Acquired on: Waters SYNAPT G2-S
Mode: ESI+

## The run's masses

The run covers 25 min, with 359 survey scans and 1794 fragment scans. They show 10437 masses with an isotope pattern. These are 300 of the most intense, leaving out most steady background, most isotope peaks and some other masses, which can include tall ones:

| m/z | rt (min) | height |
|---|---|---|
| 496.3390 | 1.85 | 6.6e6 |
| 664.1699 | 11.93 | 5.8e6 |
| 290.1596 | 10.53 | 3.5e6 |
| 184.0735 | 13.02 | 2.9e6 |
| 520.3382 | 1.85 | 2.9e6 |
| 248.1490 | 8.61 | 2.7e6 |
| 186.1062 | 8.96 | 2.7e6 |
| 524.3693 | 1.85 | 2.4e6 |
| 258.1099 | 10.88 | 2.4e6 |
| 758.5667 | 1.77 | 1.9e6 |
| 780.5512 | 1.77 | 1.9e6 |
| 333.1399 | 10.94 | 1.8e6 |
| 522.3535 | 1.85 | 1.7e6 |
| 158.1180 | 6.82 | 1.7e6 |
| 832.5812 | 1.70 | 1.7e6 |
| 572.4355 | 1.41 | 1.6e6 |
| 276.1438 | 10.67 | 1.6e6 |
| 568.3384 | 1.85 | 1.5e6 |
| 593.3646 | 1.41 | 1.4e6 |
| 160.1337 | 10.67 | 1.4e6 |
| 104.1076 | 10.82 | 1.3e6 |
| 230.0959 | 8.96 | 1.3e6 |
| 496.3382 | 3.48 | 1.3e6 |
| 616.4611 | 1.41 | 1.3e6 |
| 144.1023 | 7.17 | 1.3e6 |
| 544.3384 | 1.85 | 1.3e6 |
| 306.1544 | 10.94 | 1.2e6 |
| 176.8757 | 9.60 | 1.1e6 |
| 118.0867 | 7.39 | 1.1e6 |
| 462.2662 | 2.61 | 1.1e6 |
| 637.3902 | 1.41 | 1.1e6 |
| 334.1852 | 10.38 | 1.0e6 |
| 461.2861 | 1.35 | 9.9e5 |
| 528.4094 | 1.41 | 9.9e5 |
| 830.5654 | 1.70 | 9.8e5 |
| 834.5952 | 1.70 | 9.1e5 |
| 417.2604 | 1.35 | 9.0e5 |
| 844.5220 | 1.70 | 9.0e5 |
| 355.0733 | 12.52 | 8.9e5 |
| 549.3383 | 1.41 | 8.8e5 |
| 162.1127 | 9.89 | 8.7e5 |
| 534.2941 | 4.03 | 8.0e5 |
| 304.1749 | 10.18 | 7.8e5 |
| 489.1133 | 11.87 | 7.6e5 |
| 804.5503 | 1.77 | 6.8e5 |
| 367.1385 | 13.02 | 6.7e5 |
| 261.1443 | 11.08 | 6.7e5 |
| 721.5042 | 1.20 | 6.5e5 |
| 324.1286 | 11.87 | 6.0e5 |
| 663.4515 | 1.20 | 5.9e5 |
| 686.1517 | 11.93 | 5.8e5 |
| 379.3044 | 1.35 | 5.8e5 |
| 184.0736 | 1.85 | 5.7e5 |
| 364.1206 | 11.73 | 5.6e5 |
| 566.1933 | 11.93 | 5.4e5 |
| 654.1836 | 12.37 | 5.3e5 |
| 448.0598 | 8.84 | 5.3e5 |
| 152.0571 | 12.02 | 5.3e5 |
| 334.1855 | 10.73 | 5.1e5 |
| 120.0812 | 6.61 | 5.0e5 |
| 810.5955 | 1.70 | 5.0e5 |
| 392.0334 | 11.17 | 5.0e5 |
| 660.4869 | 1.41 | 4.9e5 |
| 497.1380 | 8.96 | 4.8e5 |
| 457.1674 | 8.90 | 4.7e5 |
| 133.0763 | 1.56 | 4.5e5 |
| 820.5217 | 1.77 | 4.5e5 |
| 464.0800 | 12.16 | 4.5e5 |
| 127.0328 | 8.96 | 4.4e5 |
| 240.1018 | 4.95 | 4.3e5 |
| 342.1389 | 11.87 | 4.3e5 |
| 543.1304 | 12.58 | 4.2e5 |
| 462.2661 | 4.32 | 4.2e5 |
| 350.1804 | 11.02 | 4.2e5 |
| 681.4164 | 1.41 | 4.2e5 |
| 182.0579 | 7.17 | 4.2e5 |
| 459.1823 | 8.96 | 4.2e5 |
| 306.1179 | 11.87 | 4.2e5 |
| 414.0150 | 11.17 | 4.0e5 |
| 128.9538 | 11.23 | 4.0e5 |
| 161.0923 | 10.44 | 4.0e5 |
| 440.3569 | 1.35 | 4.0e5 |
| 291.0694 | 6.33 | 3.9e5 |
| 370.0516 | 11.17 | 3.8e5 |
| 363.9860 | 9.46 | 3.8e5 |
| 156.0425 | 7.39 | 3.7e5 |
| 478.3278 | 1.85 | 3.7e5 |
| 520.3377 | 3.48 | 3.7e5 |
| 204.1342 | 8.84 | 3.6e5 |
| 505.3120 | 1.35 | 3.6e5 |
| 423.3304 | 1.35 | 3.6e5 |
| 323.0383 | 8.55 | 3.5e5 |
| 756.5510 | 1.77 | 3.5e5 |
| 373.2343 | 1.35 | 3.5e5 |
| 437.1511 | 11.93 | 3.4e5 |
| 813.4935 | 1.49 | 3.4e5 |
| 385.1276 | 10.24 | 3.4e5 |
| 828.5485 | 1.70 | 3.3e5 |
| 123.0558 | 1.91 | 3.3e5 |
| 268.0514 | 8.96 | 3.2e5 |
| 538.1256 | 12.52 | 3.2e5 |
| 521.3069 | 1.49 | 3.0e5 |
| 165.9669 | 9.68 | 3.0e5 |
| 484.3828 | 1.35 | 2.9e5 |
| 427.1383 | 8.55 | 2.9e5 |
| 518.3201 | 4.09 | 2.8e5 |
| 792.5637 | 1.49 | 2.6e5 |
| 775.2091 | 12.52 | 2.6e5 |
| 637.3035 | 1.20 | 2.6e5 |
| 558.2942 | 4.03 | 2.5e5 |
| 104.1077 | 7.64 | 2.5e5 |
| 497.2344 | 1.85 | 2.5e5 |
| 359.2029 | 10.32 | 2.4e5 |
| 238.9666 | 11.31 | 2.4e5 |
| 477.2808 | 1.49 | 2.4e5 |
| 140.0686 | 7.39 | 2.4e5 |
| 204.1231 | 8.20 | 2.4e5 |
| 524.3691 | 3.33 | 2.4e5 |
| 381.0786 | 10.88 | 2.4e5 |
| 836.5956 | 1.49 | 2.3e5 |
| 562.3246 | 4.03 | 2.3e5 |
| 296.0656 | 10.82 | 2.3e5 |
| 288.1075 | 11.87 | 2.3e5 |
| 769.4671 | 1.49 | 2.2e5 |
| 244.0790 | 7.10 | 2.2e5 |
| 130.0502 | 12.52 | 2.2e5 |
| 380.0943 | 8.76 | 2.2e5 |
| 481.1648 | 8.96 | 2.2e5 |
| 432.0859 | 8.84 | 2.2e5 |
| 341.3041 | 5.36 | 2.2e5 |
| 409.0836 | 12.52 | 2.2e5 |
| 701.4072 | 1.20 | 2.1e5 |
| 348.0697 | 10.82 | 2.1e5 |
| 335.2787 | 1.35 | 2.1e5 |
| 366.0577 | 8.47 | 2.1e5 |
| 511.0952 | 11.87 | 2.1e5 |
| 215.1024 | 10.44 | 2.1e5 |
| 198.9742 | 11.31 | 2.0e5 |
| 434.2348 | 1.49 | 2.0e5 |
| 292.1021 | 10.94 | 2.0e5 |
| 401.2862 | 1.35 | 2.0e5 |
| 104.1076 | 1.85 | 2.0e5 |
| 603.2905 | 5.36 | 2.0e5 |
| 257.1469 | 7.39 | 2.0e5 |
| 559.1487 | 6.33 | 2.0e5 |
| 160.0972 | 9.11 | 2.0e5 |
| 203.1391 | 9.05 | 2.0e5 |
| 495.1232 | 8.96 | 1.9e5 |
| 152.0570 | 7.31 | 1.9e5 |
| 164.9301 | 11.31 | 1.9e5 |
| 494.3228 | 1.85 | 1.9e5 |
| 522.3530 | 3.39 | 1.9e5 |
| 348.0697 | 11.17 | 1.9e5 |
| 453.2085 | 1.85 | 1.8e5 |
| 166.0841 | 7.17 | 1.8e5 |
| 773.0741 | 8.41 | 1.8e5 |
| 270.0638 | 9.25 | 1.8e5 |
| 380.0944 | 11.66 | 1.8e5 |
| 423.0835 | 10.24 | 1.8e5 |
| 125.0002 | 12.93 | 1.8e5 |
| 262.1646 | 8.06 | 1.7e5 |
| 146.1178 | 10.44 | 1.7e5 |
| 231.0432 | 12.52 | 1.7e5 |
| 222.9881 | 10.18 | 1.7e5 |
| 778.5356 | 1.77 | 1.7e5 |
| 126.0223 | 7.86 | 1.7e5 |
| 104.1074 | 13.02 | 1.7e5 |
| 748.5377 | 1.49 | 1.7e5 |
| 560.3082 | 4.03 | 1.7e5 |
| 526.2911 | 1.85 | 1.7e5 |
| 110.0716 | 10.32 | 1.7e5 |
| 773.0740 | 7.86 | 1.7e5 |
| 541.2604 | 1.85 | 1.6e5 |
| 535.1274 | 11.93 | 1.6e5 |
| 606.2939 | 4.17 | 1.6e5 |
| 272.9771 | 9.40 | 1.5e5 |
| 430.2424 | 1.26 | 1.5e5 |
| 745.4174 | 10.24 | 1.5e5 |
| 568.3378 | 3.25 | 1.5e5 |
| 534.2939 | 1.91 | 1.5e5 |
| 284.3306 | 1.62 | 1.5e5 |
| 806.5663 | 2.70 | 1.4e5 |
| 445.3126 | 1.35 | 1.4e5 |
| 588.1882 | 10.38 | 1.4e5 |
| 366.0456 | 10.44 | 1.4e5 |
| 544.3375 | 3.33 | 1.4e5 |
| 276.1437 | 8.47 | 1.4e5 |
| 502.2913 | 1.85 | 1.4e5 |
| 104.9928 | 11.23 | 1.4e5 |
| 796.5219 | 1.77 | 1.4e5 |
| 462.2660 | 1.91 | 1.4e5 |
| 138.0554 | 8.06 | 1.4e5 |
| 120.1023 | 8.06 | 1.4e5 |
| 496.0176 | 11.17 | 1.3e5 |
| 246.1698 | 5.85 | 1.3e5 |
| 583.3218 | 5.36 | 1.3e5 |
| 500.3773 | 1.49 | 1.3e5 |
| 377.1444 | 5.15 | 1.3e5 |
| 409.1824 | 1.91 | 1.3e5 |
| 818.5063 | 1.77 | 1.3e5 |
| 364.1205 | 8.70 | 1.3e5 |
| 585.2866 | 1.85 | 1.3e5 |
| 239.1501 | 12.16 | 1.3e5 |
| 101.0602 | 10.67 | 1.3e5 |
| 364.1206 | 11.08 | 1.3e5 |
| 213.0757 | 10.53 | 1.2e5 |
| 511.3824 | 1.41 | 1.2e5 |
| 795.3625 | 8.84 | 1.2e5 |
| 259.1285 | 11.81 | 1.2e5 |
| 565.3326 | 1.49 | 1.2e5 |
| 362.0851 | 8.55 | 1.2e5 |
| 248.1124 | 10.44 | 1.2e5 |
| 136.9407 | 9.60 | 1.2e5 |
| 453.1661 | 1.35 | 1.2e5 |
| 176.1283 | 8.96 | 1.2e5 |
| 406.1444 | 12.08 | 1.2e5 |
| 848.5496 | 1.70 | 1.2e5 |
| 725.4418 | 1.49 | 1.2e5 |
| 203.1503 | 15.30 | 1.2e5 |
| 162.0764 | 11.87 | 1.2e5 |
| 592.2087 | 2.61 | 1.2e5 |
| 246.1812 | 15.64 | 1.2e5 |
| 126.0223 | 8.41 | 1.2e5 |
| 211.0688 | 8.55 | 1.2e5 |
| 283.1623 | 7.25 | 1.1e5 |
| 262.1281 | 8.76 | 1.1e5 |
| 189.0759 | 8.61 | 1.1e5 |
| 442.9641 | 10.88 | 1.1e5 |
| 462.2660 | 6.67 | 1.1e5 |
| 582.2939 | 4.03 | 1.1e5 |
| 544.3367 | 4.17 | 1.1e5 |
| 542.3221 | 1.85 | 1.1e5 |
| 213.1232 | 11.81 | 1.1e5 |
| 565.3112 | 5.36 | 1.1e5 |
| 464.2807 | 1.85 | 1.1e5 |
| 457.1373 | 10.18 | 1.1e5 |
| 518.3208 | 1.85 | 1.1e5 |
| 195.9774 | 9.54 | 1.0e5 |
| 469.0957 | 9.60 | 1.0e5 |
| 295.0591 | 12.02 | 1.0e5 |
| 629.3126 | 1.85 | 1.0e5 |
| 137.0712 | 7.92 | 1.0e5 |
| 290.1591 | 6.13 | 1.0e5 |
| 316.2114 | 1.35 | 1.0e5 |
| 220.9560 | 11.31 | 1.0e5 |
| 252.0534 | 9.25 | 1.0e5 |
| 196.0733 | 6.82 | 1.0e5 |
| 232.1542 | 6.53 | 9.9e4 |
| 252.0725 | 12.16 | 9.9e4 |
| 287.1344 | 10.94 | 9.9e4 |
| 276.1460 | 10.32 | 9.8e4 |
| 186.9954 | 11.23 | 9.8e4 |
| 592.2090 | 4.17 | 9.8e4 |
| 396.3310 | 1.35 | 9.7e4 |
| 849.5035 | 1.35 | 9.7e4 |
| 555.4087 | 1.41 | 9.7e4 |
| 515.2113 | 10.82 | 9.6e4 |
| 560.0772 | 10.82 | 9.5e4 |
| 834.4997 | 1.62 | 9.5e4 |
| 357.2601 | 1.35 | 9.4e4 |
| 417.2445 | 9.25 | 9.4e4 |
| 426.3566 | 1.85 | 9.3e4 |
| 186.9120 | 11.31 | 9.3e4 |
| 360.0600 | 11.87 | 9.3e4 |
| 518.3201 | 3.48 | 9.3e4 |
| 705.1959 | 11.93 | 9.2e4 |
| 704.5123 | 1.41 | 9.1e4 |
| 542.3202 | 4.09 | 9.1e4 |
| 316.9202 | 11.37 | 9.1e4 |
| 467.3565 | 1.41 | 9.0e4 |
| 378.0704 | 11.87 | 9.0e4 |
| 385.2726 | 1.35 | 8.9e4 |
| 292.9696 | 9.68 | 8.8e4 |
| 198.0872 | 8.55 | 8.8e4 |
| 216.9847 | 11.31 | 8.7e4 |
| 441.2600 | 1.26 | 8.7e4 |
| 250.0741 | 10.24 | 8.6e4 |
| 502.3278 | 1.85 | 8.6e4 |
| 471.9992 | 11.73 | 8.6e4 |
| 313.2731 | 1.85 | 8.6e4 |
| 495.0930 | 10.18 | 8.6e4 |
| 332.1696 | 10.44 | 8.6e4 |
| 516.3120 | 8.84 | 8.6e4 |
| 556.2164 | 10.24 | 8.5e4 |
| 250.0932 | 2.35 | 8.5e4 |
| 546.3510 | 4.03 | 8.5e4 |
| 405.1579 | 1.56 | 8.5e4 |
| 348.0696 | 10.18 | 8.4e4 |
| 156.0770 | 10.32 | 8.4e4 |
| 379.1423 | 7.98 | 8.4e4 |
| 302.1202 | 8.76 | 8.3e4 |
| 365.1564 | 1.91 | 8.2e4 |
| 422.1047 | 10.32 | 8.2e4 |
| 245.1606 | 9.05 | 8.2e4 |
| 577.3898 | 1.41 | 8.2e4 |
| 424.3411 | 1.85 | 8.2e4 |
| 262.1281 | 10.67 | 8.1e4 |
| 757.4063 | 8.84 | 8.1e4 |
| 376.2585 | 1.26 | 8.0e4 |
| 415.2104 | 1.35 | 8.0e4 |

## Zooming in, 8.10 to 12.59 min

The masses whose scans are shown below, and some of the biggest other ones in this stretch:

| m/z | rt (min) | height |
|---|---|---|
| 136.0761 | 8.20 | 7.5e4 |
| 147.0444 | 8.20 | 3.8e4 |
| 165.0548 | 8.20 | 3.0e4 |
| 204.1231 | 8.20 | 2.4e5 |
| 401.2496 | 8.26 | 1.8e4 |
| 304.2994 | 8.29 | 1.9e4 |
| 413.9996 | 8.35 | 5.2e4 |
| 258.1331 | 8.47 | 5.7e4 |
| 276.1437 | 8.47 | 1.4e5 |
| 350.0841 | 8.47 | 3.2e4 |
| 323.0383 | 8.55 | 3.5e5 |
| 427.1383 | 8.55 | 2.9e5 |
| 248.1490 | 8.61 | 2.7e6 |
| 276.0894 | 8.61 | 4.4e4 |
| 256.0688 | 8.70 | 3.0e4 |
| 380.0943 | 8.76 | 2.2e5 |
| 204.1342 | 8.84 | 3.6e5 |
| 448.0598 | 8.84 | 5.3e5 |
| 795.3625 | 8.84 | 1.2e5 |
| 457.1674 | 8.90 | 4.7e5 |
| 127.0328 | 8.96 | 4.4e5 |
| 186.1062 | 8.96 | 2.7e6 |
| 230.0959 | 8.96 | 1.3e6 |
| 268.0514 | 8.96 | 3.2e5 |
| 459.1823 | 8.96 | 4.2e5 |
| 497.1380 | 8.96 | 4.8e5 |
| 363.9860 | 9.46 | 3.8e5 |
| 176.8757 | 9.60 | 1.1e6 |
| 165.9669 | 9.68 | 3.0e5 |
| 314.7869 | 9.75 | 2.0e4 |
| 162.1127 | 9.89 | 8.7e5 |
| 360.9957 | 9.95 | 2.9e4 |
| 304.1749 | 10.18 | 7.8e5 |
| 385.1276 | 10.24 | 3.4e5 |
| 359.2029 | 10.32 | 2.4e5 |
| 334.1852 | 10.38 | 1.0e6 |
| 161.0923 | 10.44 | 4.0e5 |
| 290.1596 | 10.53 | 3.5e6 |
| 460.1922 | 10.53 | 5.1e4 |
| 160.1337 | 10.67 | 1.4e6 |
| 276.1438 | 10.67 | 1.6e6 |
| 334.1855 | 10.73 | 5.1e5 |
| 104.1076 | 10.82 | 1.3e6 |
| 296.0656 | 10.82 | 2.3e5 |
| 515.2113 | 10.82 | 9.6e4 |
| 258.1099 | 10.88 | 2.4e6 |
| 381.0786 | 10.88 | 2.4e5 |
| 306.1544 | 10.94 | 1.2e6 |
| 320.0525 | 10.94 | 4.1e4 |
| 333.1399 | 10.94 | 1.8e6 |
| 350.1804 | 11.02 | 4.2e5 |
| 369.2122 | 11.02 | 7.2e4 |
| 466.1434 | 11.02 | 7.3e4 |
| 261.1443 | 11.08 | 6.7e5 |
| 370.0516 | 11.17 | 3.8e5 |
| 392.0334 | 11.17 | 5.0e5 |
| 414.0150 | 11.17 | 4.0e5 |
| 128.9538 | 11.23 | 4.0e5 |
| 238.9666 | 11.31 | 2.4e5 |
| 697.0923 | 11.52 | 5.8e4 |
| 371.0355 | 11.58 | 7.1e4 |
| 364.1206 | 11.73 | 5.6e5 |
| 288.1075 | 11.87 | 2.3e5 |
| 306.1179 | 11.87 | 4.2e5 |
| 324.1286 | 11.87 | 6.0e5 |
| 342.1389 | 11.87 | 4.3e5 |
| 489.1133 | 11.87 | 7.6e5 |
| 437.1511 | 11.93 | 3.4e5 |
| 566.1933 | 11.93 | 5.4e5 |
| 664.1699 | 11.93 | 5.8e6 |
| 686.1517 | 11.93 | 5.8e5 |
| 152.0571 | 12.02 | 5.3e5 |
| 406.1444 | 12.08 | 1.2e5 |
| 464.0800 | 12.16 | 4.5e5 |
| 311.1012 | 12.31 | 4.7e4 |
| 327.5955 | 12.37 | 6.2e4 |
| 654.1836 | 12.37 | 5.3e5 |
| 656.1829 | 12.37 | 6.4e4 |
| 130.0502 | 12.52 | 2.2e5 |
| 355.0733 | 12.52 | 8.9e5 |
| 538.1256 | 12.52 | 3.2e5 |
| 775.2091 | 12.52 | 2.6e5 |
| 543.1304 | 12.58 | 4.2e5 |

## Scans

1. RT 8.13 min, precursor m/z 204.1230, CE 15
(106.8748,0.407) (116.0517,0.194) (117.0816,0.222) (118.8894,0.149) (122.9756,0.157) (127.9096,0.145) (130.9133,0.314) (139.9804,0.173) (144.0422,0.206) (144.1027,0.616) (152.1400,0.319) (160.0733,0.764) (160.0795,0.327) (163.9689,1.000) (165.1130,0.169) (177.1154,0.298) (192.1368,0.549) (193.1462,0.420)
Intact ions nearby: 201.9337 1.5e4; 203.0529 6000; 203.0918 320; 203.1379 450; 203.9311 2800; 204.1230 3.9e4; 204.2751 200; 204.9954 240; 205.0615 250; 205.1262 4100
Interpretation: Ion formula probably C9H18NO4+. This scan alone may not settle the call. Much of the strong signal is not assigned to this ion.

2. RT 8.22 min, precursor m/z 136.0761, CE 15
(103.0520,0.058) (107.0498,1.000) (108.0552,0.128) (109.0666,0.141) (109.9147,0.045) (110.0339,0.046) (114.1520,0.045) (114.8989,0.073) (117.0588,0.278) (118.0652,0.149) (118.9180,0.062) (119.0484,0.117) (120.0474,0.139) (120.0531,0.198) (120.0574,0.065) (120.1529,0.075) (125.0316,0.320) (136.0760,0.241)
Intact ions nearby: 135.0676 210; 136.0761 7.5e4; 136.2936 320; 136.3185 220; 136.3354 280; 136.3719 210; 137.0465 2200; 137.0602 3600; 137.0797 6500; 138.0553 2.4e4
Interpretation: Ion formula probably C8H10NO+. This scan alone may not settle the call.

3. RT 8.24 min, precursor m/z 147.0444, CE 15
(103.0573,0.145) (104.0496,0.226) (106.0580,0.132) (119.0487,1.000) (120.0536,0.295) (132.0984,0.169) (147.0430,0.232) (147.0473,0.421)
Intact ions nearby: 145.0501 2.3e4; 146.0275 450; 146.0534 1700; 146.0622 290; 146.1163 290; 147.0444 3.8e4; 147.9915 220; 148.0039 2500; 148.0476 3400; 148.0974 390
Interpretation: Ion formula probably C9H7O2+. This scan alone may not settle the call. (p = 0.84).
Peaks:
m/z 147.0430 C9H7O2+ precursor
m/z 119.0487 C8H7O+

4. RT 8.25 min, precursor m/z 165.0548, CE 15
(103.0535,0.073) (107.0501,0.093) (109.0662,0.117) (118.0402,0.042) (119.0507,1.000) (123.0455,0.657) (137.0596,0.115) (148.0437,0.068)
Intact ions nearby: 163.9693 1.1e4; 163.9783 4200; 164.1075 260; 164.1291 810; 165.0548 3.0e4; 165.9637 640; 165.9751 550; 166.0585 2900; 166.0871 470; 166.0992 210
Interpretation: Ion formula probably C9H9O3+. Another ion of the same compound would help confirm this.

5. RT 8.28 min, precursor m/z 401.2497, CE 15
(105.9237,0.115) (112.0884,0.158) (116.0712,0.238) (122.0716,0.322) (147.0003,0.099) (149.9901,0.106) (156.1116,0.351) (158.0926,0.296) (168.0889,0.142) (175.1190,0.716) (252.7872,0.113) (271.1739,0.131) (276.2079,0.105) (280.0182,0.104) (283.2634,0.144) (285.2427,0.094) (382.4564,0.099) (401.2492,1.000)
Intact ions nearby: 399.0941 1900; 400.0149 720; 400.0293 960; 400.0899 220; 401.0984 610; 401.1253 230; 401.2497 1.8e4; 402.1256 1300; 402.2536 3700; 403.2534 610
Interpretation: Small ions: 158.0926 C6H12N3O2+, 122.0716 C6H8N3+, 116.0712 C5H10NO2+. Ranked ion formulas (unconfirmed): C17H33N6O5+, score 0.26.

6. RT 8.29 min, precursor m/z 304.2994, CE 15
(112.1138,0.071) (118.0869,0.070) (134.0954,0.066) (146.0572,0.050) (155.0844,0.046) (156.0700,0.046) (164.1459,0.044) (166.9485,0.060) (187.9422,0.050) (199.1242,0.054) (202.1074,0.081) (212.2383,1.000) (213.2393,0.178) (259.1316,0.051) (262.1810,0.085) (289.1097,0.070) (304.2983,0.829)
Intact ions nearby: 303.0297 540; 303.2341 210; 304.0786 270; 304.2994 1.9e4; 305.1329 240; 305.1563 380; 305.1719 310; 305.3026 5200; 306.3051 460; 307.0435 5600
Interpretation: Ranked ion formulas (unconfirmed): C21H38N+, score 0.11.

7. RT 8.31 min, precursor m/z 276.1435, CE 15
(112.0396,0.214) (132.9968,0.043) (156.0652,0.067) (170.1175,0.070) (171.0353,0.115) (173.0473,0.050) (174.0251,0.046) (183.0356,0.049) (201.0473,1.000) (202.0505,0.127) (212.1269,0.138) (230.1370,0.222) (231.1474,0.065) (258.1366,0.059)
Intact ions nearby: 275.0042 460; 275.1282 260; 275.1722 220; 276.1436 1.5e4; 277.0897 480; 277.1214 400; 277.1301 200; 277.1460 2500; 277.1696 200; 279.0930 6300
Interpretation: Ion formula probably C12H22NO6+. This scan alone may not settle the call. Much of the strong signal is not assigned to this ion.

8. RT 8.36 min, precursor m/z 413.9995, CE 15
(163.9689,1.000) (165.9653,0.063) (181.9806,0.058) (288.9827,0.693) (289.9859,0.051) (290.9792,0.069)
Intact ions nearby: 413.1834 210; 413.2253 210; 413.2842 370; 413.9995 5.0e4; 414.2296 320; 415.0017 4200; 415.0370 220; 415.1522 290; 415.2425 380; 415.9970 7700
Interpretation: Likely inorganic or metal-containing ion. (p = 0.80)

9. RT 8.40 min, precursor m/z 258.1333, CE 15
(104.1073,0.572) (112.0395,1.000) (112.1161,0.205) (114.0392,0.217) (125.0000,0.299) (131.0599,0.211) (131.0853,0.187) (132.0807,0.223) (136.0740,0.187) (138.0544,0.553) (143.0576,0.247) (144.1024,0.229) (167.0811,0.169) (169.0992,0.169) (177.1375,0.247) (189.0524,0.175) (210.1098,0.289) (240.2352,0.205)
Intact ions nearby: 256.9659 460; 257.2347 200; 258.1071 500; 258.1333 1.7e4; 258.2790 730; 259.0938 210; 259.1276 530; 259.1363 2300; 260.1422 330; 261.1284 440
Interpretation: Ion formula probably C12H20NO5+. Another ion of the same compound would help confirm this.

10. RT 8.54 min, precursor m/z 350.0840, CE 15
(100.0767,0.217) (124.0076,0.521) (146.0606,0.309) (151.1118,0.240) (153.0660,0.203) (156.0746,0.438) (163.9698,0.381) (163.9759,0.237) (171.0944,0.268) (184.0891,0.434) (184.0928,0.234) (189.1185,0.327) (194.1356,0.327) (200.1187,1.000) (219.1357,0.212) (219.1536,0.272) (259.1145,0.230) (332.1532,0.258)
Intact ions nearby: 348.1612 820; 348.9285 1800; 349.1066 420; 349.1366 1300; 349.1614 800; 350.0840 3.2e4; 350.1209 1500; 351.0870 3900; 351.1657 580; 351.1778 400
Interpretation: Unassigned.

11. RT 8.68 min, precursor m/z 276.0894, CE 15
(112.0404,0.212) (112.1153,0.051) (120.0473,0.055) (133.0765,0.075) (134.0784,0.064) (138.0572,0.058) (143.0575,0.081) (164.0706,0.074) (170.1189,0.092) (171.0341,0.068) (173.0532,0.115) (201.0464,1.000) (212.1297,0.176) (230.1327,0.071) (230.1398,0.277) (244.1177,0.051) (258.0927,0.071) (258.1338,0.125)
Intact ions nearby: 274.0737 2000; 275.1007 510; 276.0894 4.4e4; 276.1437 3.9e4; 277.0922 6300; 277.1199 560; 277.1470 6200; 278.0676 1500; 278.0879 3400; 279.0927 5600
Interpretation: Small ions: 133.0765 C8H9N2+, 112.0404 C5H6NO2+. Ranked ion formulas (unconfirmed): C11H18NO5S+, score 0.25. The spectrum may be mixed.

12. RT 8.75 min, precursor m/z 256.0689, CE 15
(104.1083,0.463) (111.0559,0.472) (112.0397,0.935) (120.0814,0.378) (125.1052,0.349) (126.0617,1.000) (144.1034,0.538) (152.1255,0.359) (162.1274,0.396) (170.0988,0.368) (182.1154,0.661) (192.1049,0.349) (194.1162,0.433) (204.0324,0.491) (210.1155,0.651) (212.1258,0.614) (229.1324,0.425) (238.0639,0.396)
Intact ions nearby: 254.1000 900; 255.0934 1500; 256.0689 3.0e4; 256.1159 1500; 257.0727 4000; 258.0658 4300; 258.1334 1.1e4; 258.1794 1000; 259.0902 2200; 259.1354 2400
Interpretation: Small ions: 120.0814 C8H10N+, 112.0397 C5H6NO2+, 111.0559 C5H7N2O+.

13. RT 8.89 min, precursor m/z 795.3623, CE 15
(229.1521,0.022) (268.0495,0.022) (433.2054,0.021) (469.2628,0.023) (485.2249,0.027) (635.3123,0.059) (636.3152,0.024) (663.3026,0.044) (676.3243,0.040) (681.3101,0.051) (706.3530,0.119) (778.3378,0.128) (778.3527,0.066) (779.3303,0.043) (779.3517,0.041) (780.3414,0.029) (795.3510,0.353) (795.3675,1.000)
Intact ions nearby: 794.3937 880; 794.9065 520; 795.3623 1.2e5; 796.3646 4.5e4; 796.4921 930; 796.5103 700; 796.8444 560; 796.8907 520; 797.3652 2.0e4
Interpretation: Losses from the precursor: NH3 to 778.3378.

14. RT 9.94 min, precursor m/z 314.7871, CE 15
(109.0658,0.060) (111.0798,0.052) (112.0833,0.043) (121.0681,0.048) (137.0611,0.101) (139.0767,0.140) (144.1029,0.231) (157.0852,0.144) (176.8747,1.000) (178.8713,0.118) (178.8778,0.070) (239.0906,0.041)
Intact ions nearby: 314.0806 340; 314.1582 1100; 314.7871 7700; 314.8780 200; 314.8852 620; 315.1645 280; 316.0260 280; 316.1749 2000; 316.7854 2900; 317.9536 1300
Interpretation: Small ions: 109.0658 C7H9O+.

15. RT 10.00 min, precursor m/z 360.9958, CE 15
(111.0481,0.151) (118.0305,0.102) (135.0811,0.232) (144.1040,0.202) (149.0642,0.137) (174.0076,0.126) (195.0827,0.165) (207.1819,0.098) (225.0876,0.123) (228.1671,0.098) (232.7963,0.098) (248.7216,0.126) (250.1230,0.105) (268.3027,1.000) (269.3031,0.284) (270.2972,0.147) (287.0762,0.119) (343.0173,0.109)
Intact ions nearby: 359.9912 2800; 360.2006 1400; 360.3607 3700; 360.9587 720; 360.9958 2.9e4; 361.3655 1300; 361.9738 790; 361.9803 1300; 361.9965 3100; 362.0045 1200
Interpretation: Small ions: 135.0811 C9H11O+.

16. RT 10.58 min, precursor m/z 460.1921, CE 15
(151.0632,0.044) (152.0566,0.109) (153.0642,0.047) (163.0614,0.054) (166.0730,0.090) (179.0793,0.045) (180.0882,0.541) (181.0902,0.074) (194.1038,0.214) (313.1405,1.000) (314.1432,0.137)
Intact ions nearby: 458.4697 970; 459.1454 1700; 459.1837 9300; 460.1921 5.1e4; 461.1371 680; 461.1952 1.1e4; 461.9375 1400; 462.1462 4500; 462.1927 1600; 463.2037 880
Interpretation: [M+H]+ of C20H25N7O6: 5-methyltetrahydrofolic acid, CN1c2c(nc(N)[nH]c2=O)NCC1CNc1ccc(C(=O)NC(CCC(=O)O)C(=O)O)cc1. (p = 0.93).
Peaks:
m/z 194.1038 C8H12N5O+
m/z 180.0882 C7H10N5O+
m/z 166.0730 C6H8N5O+
Possible structures for C20H25N7O6 [M+H]+ (probability):
0.93 5-methyltetrahydrofolic acid, CN1c2c(nc(N)[nH]c2=O)NCC1CNc1ccc(C(=O)NC(CCC(=O)O)C(=O)O)cc1
0.07 other

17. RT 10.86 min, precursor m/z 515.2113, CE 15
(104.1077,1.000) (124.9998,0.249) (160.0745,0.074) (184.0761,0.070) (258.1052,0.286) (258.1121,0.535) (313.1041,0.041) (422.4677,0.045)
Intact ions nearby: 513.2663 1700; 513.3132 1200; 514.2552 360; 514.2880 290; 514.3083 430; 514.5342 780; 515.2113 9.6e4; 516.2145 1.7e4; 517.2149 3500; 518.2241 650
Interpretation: Ion formula probably C16H41N2O12P2+. Another ion of the same compound would help confirm this. (p = 0.86).
Peaks:
m/z 258.1121 C15H16NO3+
m/z 184.0761 C12H10NO+
m/z 124.9998 C2H6O4P+
m/z 104.1077 C5H14NO+

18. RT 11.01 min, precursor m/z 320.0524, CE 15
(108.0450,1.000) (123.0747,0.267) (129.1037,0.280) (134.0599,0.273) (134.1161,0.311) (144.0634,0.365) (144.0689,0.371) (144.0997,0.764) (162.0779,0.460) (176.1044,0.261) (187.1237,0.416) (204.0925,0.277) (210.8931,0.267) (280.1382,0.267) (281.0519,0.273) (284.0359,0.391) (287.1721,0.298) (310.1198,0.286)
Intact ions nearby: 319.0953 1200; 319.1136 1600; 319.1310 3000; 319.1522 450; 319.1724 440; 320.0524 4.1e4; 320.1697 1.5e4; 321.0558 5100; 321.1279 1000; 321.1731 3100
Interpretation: Small ions: 108.0450 C6H6NO+.

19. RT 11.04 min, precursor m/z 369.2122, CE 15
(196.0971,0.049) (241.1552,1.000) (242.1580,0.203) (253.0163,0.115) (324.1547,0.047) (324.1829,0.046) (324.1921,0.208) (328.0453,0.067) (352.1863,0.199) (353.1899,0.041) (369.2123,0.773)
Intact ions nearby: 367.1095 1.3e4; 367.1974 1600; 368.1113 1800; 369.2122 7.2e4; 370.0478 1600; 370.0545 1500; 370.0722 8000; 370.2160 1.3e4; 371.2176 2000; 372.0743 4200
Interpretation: C17H29N4O5+; most likely C17H28N4O5 as [M+H]+. No structure assigned. (p = 0.72).
Peaks:
m/z 369.2123 C17H29N4O5+ precursor
m/z 352.1863 C17H26N3O5+
m/z 324.1921 C16H26N3O4+
m/z 324.1547 C15H22N3O5+
m/z 241.1552 C12H21N2O3+
m/z 196.0971 C10H14NO3+

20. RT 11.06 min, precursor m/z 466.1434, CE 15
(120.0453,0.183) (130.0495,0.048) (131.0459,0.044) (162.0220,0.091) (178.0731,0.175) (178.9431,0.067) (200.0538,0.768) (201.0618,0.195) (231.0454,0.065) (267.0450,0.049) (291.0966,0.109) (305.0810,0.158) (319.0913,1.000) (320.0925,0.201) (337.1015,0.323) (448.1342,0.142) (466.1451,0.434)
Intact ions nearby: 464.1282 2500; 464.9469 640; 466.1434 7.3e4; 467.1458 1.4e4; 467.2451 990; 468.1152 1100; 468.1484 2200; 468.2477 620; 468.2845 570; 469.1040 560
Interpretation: C19H21N7NaO6+; most likely C19H21N7O6 as [M+Na]+. No structure assigned. (p = 0.96). Likely class: Carboxylic acids and derivatives.
Peaks:
m/z 466.1451 C19H21N7NaO6+ precursor
m/z 448.1342 C19H19N7NaO5+
m/z 337.1015 C14H14N6NaO3+
m/z 267.0450 C6H8N6NaO5+
m/z 201.0618 C6H9N4O4+
m/z 178.0731 C7H8N5O+
m/z 131.0459 C4H7N2O3+
m/z 130.0495 C5H8NO3+
m/z 120.0453 C7H6NO+
Possible structures for C19H21N7O6 [M+Na]+ (probability):
0.45 Dihydrofolic acid, Nc1nc(=O)c2c([nH]1)NCC(CNc1ccc(C(=O)NC(CCC(=O)O)C(=O)O)cc1)=N2
0.55 other

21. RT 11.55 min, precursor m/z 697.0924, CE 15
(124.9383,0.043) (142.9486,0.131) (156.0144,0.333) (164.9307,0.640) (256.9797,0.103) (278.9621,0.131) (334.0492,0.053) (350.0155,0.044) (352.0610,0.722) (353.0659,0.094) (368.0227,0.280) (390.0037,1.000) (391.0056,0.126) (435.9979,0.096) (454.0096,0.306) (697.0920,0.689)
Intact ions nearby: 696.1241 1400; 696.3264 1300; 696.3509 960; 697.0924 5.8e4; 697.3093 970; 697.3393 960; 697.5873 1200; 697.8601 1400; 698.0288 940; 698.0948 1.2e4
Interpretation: No confident match or formula.

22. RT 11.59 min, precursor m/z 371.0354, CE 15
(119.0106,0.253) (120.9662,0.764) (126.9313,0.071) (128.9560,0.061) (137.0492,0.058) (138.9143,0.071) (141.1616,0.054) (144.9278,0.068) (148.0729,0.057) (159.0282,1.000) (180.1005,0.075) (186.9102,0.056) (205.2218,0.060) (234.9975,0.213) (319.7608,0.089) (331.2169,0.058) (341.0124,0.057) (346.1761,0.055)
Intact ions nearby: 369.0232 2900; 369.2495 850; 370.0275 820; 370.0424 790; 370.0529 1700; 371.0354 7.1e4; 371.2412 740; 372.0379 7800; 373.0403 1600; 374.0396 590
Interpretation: The ion is C10H13N4NaO8P+. (p = 0.99).
Peaks:
m/z 159.0282 C5H4N4NaO+
m/z 119.0106 C5H4NaO2+

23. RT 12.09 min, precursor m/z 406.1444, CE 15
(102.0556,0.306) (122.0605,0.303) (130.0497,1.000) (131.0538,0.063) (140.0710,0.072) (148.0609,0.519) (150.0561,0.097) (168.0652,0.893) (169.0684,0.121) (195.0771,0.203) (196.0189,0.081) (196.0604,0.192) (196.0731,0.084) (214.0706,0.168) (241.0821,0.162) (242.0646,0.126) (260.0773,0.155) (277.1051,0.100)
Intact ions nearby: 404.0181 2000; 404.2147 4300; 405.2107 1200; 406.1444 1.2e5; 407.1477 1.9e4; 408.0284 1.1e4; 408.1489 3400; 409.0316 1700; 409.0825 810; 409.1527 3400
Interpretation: C15H24N3O10+; most likely C15H23N3O10 as [M+H]+. No structure assigned. (p = 0.99). Likely class: Carboxylic acids and derivatives.
Peaks:
m/z 277.1051 C10H17N2O7+
m/z 260.0773 C10H14NO7+
m/z 241.0821 C10H13N2O5+
m/z 214.0706 C9H12NO5+
m/z 196.0604 C9H10NO4+
m/z 195.0771 C9H11N2O3+
m/z 168.0652 C8H10NO3+
m/z 150.0561 C8H8NO2+
m/z 148.0609 C5H10NO4+
m/z 140.0710 C7H10NO2+
m/z 130.0497 C5H8NO3+
m/z 122.0605 C7H8NO+
m/z 102.0556 C4H8NO2+
Possible structures for C15H23N3O10 [M+H]+ (probability):
0.44 H-gamma-Glu-gamma-Glu-Glu-OH, NC(CCC(=O)NC(CCC(=O)NC(CCC(=O)O)C(=O)O)C(=O)O)C(=O)O
0.03 H-Glu-Glu-Glu-OH, NC(CCC(=O)O)C(=O)NC(CCC(=O)O)C(=O)NC(CCC(=O)O)C(=O)O
0.53 other

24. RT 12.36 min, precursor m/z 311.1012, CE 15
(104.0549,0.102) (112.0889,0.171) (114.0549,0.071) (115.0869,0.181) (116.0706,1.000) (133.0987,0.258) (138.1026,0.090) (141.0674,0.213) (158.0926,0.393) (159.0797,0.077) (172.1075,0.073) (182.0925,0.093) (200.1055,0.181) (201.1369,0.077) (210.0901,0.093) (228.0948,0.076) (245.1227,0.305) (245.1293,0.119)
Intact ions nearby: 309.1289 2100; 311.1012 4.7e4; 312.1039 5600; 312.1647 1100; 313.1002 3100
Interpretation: Small ions: 158.0926 C6H12N3O2+, 138.1026 C7H12N3+, 116.0706 C5H10NO2+, 115.0869 C5H11N2O+, 114.0549 C5H8NO2+.

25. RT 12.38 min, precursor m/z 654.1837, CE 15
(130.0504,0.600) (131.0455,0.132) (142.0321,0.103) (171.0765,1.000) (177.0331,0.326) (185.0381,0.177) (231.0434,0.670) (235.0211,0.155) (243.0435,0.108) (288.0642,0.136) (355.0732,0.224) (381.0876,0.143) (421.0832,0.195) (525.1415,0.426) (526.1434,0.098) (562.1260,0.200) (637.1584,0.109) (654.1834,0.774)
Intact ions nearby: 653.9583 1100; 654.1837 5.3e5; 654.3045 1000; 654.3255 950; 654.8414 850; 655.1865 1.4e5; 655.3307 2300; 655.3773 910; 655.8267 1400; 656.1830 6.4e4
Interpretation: Losses from the precursor: NH3 to 637.1584. Small ions: 171.0765 C7H11N2O3+, 130.0504 C5H8NO3+.

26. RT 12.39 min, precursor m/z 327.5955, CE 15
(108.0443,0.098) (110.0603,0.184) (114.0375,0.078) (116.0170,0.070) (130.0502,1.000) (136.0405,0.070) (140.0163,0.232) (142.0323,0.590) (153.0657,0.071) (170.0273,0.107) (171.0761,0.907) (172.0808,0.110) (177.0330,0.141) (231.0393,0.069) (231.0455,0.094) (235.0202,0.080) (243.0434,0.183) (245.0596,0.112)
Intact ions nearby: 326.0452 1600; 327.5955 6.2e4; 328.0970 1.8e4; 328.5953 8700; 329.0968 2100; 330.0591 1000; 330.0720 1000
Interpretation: Small ions: 110.0603 C6H8NO+.

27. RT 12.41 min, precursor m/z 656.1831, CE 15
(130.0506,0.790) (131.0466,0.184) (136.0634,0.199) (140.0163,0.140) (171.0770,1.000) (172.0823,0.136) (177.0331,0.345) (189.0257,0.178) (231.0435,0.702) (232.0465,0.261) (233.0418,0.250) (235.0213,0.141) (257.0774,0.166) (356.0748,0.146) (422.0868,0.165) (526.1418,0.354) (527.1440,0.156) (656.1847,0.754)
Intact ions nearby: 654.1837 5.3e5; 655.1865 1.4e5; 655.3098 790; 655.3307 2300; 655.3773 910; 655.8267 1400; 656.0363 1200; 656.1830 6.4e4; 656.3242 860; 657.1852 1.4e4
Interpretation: Small ions: 171.0770 C7H11N2O3+, 130.0506 C5H8NO3+.

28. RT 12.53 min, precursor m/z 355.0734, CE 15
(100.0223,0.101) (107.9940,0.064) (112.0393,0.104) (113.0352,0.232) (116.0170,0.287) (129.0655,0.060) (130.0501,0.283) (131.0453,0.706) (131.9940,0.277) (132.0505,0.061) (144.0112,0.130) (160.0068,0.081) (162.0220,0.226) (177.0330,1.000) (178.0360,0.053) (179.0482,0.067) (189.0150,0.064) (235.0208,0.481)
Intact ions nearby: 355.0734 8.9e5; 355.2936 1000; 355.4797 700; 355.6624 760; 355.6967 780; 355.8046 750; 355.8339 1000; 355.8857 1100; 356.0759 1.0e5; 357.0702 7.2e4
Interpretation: Tentatively Cys-Gly disulfide, NC(CSSCC(N)C(=O)NCC(=O)O)C(=O)NCC(=O)O or a related isomer (C10H18N4O6S2, [M+H]+). (p = 0.52).
Peaks:
m/z 235.0208 C7H11N2O3S2+
m/z 179.0482 C5H11N2O3S+
m/z 177.0330 C5H9N2O3S+
m/z 162.0220 C5H8NO3S+
m/z 160.0068 C5H6NO3S+
m/z 144.0112 C5H6NO2S+
m/z 131.0453 C4H7N2O3+
m/z 130.0501 C5H8NO3+
m/z 129.0655 C5H9N2O2+
m/z 116.0170 C4H6NOS+
m/z 113.0352 C4H5N2O2+
m/z 112.0393 C5H6NO2+
m/z 107.9940 C2H6NS2+
m/z 100.0223 C4H6NS+
Possible structures for C10H18N4O6S2 [M+H]+ (probability):
0.40 Cys-Gly disulfide, NC(CSSCC(N)C(=O)NCC(=O)O)C(=O)NCC(=O)O
0.60 other

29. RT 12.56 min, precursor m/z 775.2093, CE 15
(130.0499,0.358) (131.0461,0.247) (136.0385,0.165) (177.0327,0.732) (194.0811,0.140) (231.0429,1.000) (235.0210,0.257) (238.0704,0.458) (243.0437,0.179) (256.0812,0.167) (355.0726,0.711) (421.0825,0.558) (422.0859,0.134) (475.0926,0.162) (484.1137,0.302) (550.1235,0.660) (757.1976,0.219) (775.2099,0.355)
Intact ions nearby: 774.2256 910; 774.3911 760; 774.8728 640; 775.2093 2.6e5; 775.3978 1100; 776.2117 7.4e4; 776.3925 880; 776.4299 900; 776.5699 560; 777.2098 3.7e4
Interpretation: Ion formula probably C26H43N6O17S2+. (p = 0.59).
Peaks:
m/z 775.2099 C26H43N6O17S2+ precursor
m/z 194.0811 C10H12NO3+
m/z 131.0461 C4H7N2O3+
m/z 130.0499 C5H8NO3+
Possible structures for C26H42N6O17S2 [M+H]+ (probability):
0.17 NC(CCC(=O)NC(CSSCC(NC(=O)CCC(NCC(=O)C(O)C(O)C(O)CO)C(=O)O)C(=O)NCC(=O)O)C(=O)NCC(=O)O)C(=O)O (in silico)
0.83 other

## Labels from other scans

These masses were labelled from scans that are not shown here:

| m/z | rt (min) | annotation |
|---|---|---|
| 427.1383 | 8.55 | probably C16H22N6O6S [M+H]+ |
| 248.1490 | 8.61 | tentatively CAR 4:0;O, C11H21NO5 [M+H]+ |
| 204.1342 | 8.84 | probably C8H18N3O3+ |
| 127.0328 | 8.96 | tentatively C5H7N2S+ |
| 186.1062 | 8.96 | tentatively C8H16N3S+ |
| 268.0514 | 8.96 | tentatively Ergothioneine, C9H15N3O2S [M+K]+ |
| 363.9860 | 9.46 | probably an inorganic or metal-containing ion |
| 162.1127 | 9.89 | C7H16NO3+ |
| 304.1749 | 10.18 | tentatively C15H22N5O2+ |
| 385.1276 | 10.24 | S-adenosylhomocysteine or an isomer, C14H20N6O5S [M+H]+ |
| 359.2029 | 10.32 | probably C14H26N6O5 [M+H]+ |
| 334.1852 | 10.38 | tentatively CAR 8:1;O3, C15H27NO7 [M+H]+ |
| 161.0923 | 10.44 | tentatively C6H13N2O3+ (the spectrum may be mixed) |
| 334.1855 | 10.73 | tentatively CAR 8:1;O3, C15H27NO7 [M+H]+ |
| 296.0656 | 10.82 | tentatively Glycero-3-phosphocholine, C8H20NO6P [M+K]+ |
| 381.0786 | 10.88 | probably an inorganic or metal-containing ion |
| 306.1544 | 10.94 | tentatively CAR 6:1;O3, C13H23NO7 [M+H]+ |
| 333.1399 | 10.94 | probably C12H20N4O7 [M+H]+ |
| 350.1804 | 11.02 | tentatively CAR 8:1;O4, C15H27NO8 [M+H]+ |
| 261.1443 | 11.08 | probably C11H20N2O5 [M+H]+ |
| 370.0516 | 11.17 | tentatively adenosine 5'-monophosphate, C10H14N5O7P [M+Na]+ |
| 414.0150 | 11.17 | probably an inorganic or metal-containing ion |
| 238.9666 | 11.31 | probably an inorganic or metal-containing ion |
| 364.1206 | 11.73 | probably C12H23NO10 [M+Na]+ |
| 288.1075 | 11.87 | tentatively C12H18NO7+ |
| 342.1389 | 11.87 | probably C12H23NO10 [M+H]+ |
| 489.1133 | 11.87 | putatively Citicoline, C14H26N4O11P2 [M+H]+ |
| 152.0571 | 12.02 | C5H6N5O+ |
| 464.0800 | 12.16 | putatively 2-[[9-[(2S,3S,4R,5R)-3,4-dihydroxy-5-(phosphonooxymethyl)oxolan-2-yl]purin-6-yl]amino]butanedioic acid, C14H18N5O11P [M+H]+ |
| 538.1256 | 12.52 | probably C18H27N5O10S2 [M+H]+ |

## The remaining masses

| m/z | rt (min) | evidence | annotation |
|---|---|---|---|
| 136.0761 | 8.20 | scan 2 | tentatively C8H10NO+ |
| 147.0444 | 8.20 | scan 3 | tentatively C9H7O2+ |
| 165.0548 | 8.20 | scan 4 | tentatively C9H9O3+ |
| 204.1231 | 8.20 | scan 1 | tentatively C9H18NO4+ (the spectrum may be mixed) |
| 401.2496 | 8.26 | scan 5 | unknown |
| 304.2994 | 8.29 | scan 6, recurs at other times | unknown (perhaps background, or a peak's tail) |
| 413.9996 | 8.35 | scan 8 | probably an inorganic or metal-containing ion |
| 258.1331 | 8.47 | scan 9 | tentatively C12H20NO5+ |
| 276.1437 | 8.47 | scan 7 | tentatively C12H22NO6+ (the spectrum may be mixed) |
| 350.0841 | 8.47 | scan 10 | unknown |
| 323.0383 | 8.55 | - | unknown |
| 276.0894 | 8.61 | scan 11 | unknown |
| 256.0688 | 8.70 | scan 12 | unknown |
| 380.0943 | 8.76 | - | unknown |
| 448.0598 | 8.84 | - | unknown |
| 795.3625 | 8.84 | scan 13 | unknown |
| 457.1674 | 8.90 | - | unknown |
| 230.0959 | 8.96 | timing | probably [M+H]+ of the molecule that gives 268.0514 (tentatively Ergothioneine) |
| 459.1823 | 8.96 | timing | probably [2M+H]+ of the molecule that gives 268.0514 (tentatively Ergothioneine) |
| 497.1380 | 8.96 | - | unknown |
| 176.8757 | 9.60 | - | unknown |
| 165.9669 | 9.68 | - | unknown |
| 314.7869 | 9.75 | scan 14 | unknown |
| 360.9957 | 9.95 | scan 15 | unknown |
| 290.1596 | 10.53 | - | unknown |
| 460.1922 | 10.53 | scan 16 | 5-methyltetrahydrofolic acid, C20H25N7O6 [M+H]+ |
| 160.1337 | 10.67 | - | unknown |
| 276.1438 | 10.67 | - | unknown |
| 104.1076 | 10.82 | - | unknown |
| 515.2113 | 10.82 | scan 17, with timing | probably [2M+H]+ of the molecule that gives 296.0656 (tentatively Glycero-3-phosphocholine) |
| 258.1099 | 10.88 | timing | probably [M+H]+ of the molecule that gives 296.0656 (tentatively Glycero-3-phosphocholine) |
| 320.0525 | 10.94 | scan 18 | unknown |
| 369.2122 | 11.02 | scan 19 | probably C17H28N4O5 [M+H]+ |
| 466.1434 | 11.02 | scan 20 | probably C19H21N7O6 [M+Na]+ |
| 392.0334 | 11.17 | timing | probably [M+2Na-H]+ of the molecule that gives 370.0516 (tentatively adenosine 5'-monophosphate) |
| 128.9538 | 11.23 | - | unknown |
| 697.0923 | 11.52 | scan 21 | unknown |
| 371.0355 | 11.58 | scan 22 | C10H13N4NaO8P+ |
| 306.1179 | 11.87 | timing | probably [M+H-2H2O]+ of the molecule that gives 342.1389 (C12H23NO10) |
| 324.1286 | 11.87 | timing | probably [M+H-H2O]+ of the molecule that gives 342.1389 (C12H23NO10) |
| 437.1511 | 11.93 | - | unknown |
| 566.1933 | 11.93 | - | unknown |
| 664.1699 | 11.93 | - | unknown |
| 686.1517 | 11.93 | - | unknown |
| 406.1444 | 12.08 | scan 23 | probably C15H23N3O10 [M+H]+ |
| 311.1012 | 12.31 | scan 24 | unknown |
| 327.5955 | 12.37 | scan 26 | unknown |
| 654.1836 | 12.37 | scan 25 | unknown |
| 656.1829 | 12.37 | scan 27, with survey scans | probably an isotope peak of 654.1836 |
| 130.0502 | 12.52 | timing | probably an in-source fragment of the molecule that gives 355.0733 (tentatively Cys-Gly disulfide or an isomer) |
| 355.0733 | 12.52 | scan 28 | tentatively Cys-Gly disulfide or an isomer, C10H18N4O6S2 [M+H]+ |
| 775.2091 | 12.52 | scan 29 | tentatively C26H43N6O17S2+ |
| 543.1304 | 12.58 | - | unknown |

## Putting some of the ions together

- At 8.96 min, 3 masses probably come from one molecule, tentatively Ergothioneine (C9H15N3O2S): 268.0514 [M+K]+, 230.0959 [M+H]+ and 459.1823 [2M+H]+.
- At 10.82 min, 3 masses probably come from one molecule, tentatively Glycero-3-phosphocholine (C8H20NO6P): 296.0656 [M+K]+, 258.1099 [M+H]+ and 515.2113 [2M+H]+.
- At 11.17 min, 2 masses probably come from one molecule, tentatively adenosine 5'-monophosphate (C10H14N5O7P): 370.0516 [M+Na]+ and 392.0334 [M+2Na-H]+.
- At 11.87 min, 3 masses probably come from one molecule, C12H23NO10: 342.1389 [M+H]+, 324.1286 [M+H-H2O]+ and 306.1179 [M+H-2H2O]+.
- At 12.52 min, 2 masses probably come from one molecule, tentatively Cys-Gly disulfide or an isomer (C10H18N4O6S2): 355.0733 [M+H]+ and 130.0502 fragment.